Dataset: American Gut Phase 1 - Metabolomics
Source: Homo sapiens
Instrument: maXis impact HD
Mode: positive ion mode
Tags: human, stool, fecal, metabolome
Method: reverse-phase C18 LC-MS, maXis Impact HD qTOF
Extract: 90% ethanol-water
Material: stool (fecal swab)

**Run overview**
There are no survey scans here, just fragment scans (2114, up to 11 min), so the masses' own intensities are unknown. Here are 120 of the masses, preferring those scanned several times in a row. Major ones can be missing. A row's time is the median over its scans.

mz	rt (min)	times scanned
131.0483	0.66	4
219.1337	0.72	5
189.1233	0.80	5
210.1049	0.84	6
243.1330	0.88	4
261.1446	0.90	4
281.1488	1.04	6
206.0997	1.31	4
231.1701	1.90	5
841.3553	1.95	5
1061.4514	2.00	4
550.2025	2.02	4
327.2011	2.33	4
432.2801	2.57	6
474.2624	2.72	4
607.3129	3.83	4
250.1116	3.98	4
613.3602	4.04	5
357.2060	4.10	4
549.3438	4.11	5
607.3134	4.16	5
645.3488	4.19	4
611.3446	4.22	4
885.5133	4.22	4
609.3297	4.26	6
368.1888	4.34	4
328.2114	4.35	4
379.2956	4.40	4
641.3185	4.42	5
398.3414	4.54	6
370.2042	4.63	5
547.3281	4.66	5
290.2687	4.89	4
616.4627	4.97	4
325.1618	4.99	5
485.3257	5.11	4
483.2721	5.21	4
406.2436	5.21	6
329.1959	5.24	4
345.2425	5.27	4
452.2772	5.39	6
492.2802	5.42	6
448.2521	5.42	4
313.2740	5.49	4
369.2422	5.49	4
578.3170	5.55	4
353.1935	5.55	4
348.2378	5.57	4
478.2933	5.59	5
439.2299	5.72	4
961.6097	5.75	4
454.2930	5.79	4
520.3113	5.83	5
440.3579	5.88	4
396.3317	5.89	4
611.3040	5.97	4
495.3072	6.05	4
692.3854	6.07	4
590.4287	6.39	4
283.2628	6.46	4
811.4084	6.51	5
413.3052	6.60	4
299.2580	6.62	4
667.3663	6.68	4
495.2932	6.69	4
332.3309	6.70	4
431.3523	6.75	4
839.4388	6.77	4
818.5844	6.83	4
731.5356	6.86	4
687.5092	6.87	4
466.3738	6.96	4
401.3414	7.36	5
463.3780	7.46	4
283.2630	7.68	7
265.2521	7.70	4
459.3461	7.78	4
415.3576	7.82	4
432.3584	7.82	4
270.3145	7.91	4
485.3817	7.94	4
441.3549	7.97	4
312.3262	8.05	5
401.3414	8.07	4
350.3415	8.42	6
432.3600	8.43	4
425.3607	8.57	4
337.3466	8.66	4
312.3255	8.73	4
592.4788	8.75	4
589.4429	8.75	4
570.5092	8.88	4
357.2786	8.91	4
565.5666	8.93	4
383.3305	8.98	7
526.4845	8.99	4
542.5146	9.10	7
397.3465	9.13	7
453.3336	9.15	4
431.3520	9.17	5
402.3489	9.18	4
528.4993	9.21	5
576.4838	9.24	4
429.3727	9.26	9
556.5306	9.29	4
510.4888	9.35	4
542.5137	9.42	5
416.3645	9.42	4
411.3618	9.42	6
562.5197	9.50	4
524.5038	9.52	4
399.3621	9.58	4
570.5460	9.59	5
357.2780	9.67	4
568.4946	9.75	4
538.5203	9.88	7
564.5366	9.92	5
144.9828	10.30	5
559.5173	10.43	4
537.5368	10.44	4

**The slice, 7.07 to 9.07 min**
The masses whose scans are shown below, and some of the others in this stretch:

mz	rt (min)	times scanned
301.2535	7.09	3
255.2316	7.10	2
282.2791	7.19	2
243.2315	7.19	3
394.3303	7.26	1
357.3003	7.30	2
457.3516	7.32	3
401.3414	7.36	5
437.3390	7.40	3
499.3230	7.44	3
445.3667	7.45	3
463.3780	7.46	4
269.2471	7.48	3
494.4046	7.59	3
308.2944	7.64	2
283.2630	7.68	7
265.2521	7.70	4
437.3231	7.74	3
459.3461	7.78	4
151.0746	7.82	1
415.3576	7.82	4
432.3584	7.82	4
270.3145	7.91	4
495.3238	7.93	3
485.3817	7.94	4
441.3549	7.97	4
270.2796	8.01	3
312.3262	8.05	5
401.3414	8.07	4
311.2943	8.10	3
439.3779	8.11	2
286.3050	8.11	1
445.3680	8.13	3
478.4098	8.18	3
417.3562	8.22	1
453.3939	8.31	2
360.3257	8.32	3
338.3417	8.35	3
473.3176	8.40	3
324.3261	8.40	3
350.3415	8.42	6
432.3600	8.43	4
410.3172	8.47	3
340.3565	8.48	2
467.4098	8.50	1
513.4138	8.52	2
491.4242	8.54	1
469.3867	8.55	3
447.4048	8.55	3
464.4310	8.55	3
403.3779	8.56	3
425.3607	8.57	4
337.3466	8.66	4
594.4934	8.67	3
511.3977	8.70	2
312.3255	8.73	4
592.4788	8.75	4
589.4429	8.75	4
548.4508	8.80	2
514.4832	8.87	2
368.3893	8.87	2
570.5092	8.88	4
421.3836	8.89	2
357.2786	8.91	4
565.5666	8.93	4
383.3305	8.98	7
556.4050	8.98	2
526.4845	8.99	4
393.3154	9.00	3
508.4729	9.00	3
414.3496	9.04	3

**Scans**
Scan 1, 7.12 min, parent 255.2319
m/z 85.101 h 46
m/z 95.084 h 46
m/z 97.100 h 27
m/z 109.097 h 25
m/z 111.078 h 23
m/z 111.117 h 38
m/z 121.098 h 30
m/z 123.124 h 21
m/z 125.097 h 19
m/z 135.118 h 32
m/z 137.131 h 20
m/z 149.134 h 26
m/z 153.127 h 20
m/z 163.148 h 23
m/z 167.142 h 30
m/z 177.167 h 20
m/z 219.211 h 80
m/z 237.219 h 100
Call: The ion is C16H31O2+. (p = 1.00).
Peak formulas, by exact mass: 85.101 C6H13+ loss of C10H18O2 | 95.084 C7H11+ loss of C9H20O2 | 111.117 C8H15+ loss of C8H16O2 | 125.097 C8H13O+ loss of C8H18O | 153.127 C10H17O+ loss of C6H14O | 167.142 C11H19O+ loss of C5H12O | 219.211 C16H27+ loss of 2 H2O | 237.219 C16H29O+ loss of H2O

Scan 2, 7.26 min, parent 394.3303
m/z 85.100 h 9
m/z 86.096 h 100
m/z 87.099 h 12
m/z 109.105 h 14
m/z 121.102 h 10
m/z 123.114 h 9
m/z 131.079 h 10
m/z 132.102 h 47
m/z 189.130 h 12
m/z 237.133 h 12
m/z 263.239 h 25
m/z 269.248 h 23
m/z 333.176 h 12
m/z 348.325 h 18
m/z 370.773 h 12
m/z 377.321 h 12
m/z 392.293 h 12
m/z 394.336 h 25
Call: The ion is C24H44NO3+. (p = 0.98).
Peak formulas, by exact mass: 86.096 C5H12N+ | 121.102 C9H13+ | 132.102 C6H14NO2+ | 269.248 C17H33O2+ loss of C7H11NO | 348.325 C23H42NO+ loss of CH2O2

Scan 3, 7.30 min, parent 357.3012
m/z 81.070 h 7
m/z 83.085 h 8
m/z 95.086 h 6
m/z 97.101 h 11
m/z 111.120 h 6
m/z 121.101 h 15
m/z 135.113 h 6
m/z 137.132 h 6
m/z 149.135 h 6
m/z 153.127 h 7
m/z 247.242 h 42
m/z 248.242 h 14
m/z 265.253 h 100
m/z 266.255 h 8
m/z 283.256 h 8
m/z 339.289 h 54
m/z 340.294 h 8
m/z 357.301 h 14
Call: MG 18:1, C21H40O4, [M+H]+ (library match).
Peak formulas, by exact mass: 81.070 C6H9+ | 83.085 C6H11+ | 97.101 C7H13+ | 121.101 C9H13+ | 137.132 C10H17+ | 153.127 C10H17O+ | 247.242 C18H31+ | 265.253 C18H33O+ loss of C3H8O3 | 339.289 C21H39O3+ loss of H2O | 357.301 C21H41O4+ (precursor)

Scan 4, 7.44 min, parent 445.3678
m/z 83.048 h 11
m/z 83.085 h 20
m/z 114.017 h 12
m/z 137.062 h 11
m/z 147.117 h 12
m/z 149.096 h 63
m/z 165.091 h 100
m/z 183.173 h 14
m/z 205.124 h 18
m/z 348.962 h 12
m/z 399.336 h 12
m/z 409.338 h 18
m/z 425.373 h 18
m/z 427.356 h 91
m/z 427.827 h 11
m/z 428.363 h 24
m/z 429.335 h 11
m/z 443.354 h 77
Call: The ion is C29H49O3+. (p = 0.97).
Peak formulas, by exact mass: 83.048 C5H7O+ | 83.085 C6H11+ | 147.117 C11H15+ | 149.096 C10H13O+ | 165.091 C10H13O2+ | 427.356 C29H47O2+ loss of H2O | 428.363 C29H48O2+• | 429.335 C28H45O3+ loss of CH4

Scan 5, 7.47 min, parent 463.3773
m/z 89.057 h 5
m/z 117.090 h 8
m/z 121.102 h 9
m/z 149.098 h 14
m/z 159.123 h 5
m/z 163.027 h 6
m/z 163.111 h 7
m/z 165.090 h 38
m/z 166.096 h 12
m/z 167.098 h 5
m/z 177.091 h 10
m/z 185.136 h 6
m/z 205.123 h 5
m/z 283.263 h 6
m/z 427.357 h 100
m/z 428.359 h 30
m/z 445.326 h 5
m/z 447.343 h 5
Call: The ion is C29H51O4+. (p = 0.91).
Peak formulas, by exact mass: 117.090 C6H13O2+ | 163.111 C11H15O+ | 165.090 C10H13O2+ | 177.091 C11H13O2+ | 205.123 C13H17O2+ | 283.263 C18H35O2+ loss of C11H16O2 | 427.357 C29H47O2+ loss of 2 H2O

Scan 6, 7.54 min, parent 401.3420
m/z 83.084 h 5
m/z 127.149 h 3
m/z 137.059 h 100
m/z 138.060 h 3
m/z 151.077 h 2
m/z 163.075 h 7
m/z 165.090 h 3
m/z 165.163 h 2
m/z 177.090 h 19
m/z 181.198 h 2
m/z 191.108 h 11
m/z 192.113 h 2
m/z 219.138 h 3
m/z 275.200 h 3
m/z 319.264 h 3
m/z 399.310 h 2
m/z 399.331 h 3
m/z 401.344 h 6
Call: The ion is C27H45O2+. (p = 0.99).
Peak formulas, by exact mass: 137.059 C8H9O2+ | 163.075 C10H11O2+ | 177.090 C11H13O2+ | 401.344 C27H45O2+ (precursor)

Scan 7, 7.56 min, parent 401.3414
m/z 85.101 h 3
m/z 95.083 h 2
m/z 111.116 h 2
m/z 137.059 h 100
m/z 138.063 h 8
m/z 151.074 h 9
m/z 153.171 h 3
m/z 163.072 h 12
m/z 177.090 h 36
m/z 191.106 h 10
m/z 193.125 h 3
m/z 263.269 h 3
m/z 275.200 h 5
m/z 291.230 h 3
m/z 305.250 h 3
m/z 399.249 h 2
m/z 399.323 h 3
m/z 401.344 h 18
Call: The ion is C27H45O2+. (p = 0.99).
Peak formulas, by exact mass: 137.059 C8H9O2+ | 151.074 C9H11O2+ | 177.090 C11H13O2+ | 191.106 C12H15O2+ | 275.200 C18H27O2+ loss of C9H18 | 401.344 C27H45O2+ (precursor)

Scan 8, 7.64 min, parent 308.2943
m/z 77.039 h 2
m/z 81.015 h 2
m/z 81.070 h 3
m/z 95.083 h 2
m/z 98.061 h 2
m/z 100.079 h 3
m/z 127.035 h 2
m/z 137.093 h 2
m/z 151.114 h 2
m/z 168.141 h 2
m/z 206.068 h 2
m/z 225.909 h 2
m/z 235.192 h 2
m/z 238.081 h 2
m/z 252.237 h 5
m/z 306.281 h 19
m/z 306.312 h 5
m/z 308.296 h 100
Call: Best ion formula, uncertain: C20H38NO+. This scan alone may not settle the call.

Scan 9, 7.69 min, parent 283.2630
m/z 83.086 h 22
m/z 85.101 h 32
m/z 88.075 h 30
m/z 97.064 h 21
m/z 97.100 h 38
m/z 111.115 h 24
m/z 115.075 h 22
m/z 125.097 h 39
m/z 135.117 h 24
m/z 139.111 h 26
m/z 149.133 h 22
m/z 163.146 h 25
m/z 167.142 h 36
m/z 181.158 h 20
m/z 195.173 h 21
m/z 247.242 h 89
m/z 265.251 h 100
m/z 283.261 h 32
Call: The ion is C18H35O2+. (p = 1.00).
Peak formulas, by exact mass: 83.086 C6H11+ | 85.101 C6H13+ loss of C12H22O2 | 97.100 C7H13+ loss of C11H22O2 | 115.075 C6H11O2+ loss of C12H24 | 125.097 C8H13O+ loss of C10H22O | 135.117 C10H15+ | 139.111 C9H15O+ loss of C9H20O | 167.142 C11H19O+ loss of C7H16O | 181.158 C12H21O+ loss of C6H14O | 195.173 C13H23O+ loss of C5H12O | 247.242 C18H31+ loss of 2 H2O | 265.251 C18H33O+ loss of H2O | 283.261 C18H35O2+ (precursor)

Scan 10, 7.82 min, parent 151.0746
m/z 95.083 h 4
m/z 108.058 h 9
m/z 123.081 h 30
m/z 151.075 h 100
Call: The ion is C9H11O2+. (p = 1.00).
Peak formulas, by exact mass: 108.058 C7H8O+• | 123.081 C8H11O+ loss of CO | 151.075 C9H11O2+ (precursor)

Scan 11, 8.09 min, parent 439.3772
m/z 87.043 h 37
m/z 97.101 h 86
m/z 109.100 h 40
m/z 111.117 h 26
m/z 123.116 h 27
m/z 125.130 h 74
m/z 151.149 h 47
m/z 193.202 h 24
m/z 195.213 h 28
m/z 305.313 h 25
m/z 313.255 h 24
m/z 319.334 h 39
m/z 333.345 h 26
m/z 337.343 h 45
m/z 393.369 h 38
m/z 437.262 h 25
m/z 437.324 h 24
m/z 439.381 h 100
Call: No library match. Formula: undetermined. By mass alone: 123.116 C9H15+, 111.117 C8H15+, 109.100 C8H13+, 97.101 C7H13+, 87.043 C4H7O2+.

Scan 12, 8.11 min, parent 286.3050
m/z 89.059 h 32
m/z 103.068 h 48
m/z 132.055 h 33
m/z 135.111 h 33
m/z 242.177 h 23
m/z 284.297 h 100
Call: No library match. Formula: undetermined.

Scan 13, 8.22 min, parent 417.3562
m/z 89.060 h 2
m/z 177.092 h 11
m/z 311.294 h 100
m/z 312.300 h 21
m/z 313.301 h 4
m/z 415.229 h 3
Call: Likely formula C24H48O5 ([M+H]+, ion C24H49O5+). (p = 0.94). Class: Fatty Acyls.
Possible structures for C24H48O5 [M+H]+ (probability): 2-[2-(2-hydroxyethoxy)ethoxy]ethyl octadecanoate, CCCCCCCCCCCCCCCCCC(=O)OCCOCCOCCO (49%) | 2-[2-(2-hydroxyethoxy)ethoxy]ethyl 16-methylheptadecanoate, CC(C)CCCCCCCCCCCCCCC(=O)OCCOCCOCCO (4%) | not listed (47%)
Peak formulas, by exact mass: 311.294 C20H39O2+ loss of C4H10O3

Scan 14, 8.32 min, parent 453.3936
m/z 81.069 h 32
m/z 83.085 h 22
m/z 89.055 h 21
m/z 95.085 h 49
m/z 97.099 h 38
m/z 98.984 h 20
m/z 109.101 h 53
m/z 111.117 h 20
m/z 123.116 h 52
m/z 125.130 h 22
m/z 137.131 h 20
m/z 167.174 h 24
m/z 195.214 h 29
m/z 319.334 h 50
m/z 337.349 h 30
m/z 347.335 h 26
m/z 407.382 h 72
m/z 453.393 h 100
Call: Best ion formula, uncertain: C28H53O4+.

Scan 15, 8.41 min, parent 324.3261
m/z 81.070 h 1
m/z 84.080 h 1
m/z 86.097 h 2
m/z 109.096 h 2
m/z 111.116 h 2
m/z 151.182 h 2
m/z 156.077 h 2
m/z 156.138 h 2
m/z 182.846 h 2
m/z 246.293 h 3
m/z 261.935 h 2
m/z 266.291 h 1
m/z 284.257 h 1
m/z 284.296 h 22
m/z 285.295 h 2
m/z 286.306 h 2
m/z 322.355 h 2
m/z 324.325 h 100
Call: The ion is C21H42NO+. (p = 0.95).
Peak formulas, by exact mass: 81.070 C6H9+ | 86.097 C5H12N+ | 111.116 C8H15+ | 156.138 C9H18NO+ loss of C12H24 | 284.296 C18H38NO+ loss of C3H4 | 324.325 C21H42NO+ (precursor)

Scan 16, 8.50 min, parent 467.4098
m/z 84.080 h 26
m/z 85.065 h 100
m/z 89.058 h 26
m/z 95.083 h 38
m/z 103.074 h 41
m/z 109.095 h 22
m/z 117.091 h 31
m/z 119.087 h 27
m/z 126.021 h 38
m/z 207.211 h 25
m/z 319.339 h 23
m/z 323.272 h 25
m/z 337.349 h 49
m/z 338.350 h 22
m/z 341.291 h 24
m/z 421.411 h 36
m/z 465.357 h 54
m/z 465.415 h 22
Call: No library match. Formula: undetermined. By mass alone: 117.091 C6H13O2+, 85.065 C5H9O+, 84.080 C5H10N+. Commonly read as 84.080 (lysine or pipecolate immonium), though other structures fit.

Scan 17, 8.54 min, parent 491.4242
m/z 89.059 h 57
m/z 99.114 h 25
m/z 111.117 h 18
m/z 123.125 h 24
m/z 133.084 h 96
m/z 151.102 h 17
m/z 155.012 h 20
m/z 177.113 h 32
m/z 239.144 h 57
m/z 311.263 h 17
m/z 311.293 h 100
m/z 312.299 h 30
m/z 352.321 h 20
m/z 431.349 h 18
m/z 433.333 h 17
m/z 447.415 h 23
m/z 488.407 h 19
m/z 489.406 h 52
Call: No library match. Formula: undetermined. By mass alone: 111.117 C8H15+, 89.059 C4H9O2+. Commonly read as 89.059 (polyethylene glycol unit), though other structures fit.

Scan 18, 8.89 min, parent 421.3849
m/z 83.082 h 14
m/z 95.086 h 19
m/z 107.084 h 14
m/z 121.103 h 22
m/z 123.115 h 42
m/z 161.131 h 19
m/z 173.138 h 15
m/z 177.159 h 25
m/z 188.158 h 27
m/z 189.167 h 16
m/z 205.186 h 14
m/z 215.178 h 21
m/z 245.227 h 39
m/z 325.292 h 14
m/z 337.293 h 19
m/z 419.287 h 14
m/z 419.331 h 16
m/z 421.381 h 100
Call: Best ion formula, uncertain: C31H49+. This scan alone may not settle the call.

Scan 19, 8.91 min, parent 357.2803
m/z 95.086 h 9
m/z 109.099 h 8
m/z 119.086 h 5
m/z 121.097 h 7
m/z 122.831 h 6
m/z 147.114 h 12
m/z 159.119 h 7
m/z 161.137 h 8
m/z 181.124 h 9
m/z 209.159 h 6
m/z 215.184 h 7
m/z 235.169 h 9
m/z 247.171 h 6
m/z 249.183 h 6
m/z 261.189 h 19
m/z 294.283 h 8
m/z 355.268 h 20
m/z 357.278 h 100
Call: Best ion formula, uncertain: C24H37O2+.

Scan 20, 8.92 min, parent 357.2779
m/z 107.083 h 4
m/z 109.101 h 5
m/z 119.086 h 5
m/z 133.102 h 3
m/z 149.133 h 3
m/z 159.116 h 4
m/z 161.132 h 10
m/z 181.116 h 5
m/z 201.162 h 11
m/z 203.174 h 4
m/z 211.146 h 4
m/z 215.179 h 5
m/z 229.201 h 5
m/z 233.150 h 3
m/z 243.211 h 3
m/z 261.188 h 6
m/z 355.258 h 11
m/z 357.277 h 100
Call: The ion is C24H37O2+.

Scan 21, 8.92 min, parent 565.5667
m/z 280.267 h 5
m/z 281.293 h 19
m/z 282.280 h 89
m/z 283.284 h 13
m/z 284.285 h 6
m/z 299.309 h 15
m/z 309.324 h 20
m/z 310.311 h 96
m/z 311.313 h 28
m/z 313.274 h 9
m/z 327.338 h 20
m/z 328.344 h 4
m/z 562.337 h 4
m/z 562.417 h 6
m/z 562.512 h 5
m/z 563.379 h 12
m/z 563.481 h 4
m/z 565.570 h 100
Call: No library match. Ranked ion formulas (unconfirmed): C36H73N2O2+, score 0.35.

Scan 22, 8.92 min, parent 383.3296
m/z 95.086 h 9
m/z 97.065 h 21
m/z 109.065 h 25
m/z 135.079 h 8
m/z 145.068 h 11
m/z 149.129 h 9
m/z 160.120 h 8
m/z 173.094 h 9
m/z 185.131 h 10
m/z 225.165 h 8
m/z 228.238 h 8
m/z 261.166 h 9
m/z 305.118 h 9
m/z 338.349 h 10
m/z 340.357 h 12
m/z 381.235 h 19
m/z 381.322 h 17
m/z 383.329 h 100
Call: Best ion formula, uncertain: C27H43O+. This scan alone may not settle the call.

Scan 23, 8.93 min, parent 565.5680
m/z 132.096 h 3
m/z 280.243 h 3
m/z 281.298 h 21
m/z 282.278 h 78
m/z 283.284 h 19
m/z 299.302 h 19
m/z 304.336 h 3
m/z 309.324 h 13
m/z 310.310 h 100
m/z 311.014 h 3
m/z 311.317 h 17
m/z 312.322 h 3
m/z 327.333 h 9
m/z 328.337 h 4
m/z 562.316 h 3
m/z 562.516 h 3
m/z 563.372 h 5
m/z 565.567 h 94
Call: Best ion formula, uncertain: C36H73N2O2+. This scan alone may not settle the call. (p = 0.82).
Possible structures for C36H72N2O2 [M+H]+ (probability): N-[2-(hexadecanoylamino)ethyl]octadecanamide, CCCCCCCCCCCCCCCCCC(=O)NCCNC(=O)CCCCCCCCCCCCCCC (15%) | N-[4-(hexadecanoylamino)butyl]hexadecanamide, CCCCCCCCCCCCCCCC(=O)NCCCCNC(=O)CCCCCCCCCCCCCCC (5%) | not listed (80%)
Peak formulas, by exact mass: 282.278 C18H36NO+ | 309.324 C20H41N2+ | 310.310 C20H40NO+ | 565.567 C36H73N2O2+ (precursor)

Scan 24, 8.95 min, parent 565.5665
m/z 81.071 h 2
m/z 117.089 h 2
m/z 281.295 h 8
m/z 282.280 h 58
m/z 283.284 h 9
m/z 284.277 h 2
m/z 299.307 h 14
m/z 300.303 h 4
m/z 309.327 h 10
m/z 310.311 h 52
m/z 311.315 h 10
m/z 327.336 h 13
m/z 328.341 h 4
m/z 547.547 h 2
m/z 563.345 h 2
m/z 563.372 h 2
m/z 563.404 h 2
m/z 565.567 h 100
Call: Likely N-[2-(hexadecanoylamino)ethyl]octadecanamide, CCCCCCCCCCCCCCCCCC(=O)NCCNC(=O)CCCCCCCCCCCCCCC or a close isomer (C36H72N2O2, [M+H]+). (p = 0.72).
Peak formulas, by exact mass: 281.295 C18H37N2+ | 282.280 C18H36NO+ | 309.327 C20H41N2+ | 310.311 C20H40NO+ | 327.336 C20H43N2O+ | 565.567 C36H73N2O2+ (precursor)

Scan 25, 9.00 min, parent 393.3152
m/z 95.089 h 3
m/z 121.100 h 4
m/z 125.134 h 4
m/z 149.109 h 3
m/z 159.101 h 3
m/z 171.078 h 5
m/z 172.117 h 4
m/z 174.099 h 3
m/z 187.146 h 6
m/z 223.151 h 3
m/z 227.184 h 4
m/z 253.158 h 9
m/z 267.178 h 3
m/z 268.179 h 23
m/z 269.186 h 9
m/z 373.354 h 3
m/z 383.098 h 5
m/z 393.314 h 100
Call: Best ion formula, uncertain: C28H41O+. This scan alone may not settle the call.

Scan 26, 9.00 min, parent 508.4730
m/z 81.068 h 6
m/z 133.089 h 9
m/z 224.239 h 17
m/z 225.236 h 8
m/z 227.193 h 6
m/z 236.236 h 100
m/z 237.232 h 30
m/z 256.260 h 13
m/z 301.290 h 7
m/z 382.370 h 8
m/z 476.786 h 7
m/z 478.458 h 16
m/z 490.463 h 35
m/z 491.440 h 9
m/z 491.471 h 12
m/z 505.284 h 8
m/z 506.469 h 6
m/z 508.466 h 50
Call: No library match. Ranked ion formulas (unconfirmed): C32H62NO3+, score 0.89. If right, neutral C32H61NO3, [M+H]+. Assuming C32H62NO3+: assigned product ions: 490.463 C32H60NO2+, 478.458 C31H60NO2+, 236.236 C16H30N+. Precursor loses H2O to 490.463.

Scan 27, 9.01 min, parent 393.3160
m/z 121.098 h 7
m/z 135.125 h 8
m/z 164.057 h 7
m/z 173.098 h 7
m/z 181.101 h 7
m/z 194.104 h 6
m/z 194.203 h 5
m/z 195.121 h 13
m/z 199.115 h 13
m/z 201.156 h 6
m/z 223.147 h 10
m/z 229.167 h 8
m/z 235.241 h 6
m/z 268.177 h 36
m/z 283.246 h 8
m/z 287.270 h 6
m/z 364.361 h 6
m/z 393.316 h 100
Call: Best ion formula, uncertain: C28H41O+. This scan alone may not settle the call.

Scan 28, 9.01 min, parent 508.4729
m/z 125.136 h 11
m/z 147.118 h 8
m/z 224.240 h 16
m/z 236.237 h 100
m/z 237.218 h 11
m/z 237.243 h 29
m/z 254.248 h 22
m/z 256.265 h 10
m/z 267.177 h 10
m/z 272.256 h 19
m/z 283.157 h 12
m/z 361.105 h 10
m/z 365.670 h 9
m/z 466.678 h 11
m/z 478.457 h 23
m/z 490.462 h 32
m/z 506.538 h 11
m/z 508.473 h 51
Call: Probably Cer 32:2;O2, C32H61NO3, as [M+H]+. (p = 0.75).
Peak formulas, by exact mass: 236.237 C16H30N+ | 254.248 C16H32NO+ | 272.256 C16H34NO2+ | 490.462 C32H60NO2+ loss of H2O | 508.473 C32H62NO3+ (precursor)

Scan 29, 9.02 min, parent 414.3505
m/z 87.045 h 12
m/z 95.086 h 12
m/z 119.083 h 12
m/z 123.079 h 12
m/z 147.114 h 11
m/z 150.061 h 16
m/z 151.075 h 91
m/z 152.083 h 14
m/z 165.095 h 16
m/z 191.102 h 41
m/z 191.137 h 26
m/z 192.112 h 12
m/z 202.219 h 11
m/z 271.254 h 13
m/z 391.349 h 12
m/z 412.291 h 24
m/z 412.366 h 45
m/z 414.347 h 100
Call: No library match. Formula: undetermined. By mass alone: 87.045 C4H7O2+.

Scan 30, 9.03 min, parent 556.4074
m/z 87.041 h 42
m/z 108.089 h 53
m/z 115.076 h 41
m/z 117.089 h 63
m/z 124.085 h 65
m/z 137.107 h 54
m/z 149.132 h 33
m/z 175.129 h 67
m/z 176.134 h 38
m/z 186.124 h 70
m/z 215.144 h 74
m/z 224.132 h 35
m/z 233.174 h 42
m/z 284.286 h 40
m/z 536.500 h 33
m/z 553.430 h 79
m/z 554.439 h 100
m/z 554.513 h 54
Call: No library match. Formula: undetermined. By mass alone: 149.132 C11H17+, 137.107 C8H13N2+, 115.076 C6H11O2+.

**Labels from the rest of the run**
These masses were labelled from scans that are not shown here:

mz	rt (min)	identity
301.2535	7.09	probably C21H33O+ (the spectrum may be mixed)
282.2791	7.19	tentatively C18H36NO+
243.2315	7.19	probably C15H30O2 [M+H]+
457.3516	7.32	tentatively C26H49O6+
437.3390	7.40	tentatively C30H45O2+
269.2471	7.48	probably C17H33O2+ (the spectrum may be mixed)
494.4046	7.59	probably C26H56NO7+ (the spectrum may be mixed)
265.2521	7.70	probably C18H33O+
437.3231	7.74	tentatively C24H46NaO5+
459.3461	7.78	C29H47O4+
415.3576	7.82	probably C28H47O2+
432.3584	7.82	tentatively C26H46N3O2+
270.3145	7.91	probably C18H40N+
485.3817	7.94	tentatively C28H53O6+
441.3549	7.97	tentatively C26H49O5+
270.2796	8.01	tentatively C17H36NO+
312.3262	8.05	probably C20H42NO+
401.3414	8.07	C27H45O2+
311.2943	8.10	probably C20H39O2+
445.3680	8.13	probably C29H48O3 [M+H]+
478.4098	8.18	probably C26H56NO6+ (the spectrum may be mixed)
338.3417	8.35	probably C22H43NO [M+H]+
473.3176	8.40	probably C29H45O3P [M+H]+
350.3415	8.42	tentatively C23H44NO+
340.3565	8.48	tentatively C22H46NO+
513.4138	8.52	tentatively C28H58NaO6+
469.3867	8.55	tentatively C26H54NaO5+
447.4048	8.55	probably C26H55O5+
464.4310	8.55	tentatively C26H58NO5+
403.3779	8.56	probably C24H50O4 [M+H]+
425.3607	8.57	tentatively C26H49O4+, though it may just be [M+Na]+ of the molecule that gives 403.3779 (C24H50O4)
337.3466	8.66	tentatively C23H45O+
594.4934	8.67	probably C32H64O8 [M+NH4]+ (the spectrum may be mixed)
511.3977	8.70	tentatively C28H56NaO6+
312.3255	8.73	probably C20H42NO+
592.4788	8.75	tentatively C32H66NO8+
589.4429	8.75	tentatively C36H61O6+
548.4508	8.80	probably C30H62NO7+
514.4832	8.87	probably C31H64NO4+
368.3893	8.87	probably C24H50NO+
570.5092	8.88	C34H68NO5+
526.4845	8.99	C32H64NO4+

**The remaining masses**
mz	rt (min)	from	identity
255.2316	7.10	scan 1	C16H31O2+
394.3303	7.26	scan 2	C24H44NO3+
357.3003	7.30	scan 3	putatively MG 18:1, C21H40O4 [M+H]+
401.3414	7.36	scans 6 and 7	C27H45O2+
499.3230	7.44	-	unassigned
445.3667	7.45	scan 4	C29H49O3+
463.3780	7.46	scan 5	C29H51O4+
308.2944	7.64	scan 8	tentatively C20H38NO+
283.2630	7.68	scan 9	C18H35O2+
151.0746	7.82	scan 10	C9H11O2+
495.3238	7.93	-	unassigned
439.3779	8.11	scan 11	unassigned
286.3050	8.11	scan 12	unassigned
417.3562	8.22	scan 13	probably C24H48O5 [M+H]+
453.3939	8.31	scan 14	tentatively C28H53O4+
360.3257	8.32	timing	probably [M+Na]+ of the molecule that gives 338.3417 (C22H43NO)
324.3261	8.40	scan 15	C21H42NO+
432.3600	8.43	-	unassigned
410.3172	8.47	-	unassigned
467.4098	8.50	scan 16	unassigned
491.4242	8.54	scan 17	unassigned
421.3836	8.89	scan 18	tentatively C31H49+
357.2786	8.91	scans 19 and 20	tentatively C24H37O2+
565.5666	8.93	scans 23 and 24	likely N-[2-(hexadecanoylamino)ethyl]octadecanamide or an isomer, C36H72N2O2 [M+H]+, usually a lab contaminant
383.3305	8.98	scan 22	tentatively C27H43O+
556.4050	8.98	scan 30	unassigned
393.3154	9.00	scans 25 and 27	tentatively C28H41O+
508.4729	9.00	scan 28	likely Cer 32:2;O2, C32H61NO3 [M+H]+
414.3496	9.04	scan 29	unassigned

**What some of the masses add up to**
- At 8.35 min, 2 masses probably come from one molecule, C22H43NO: 338.3417 [M+H]+ and 360.3257 [M+Na]+.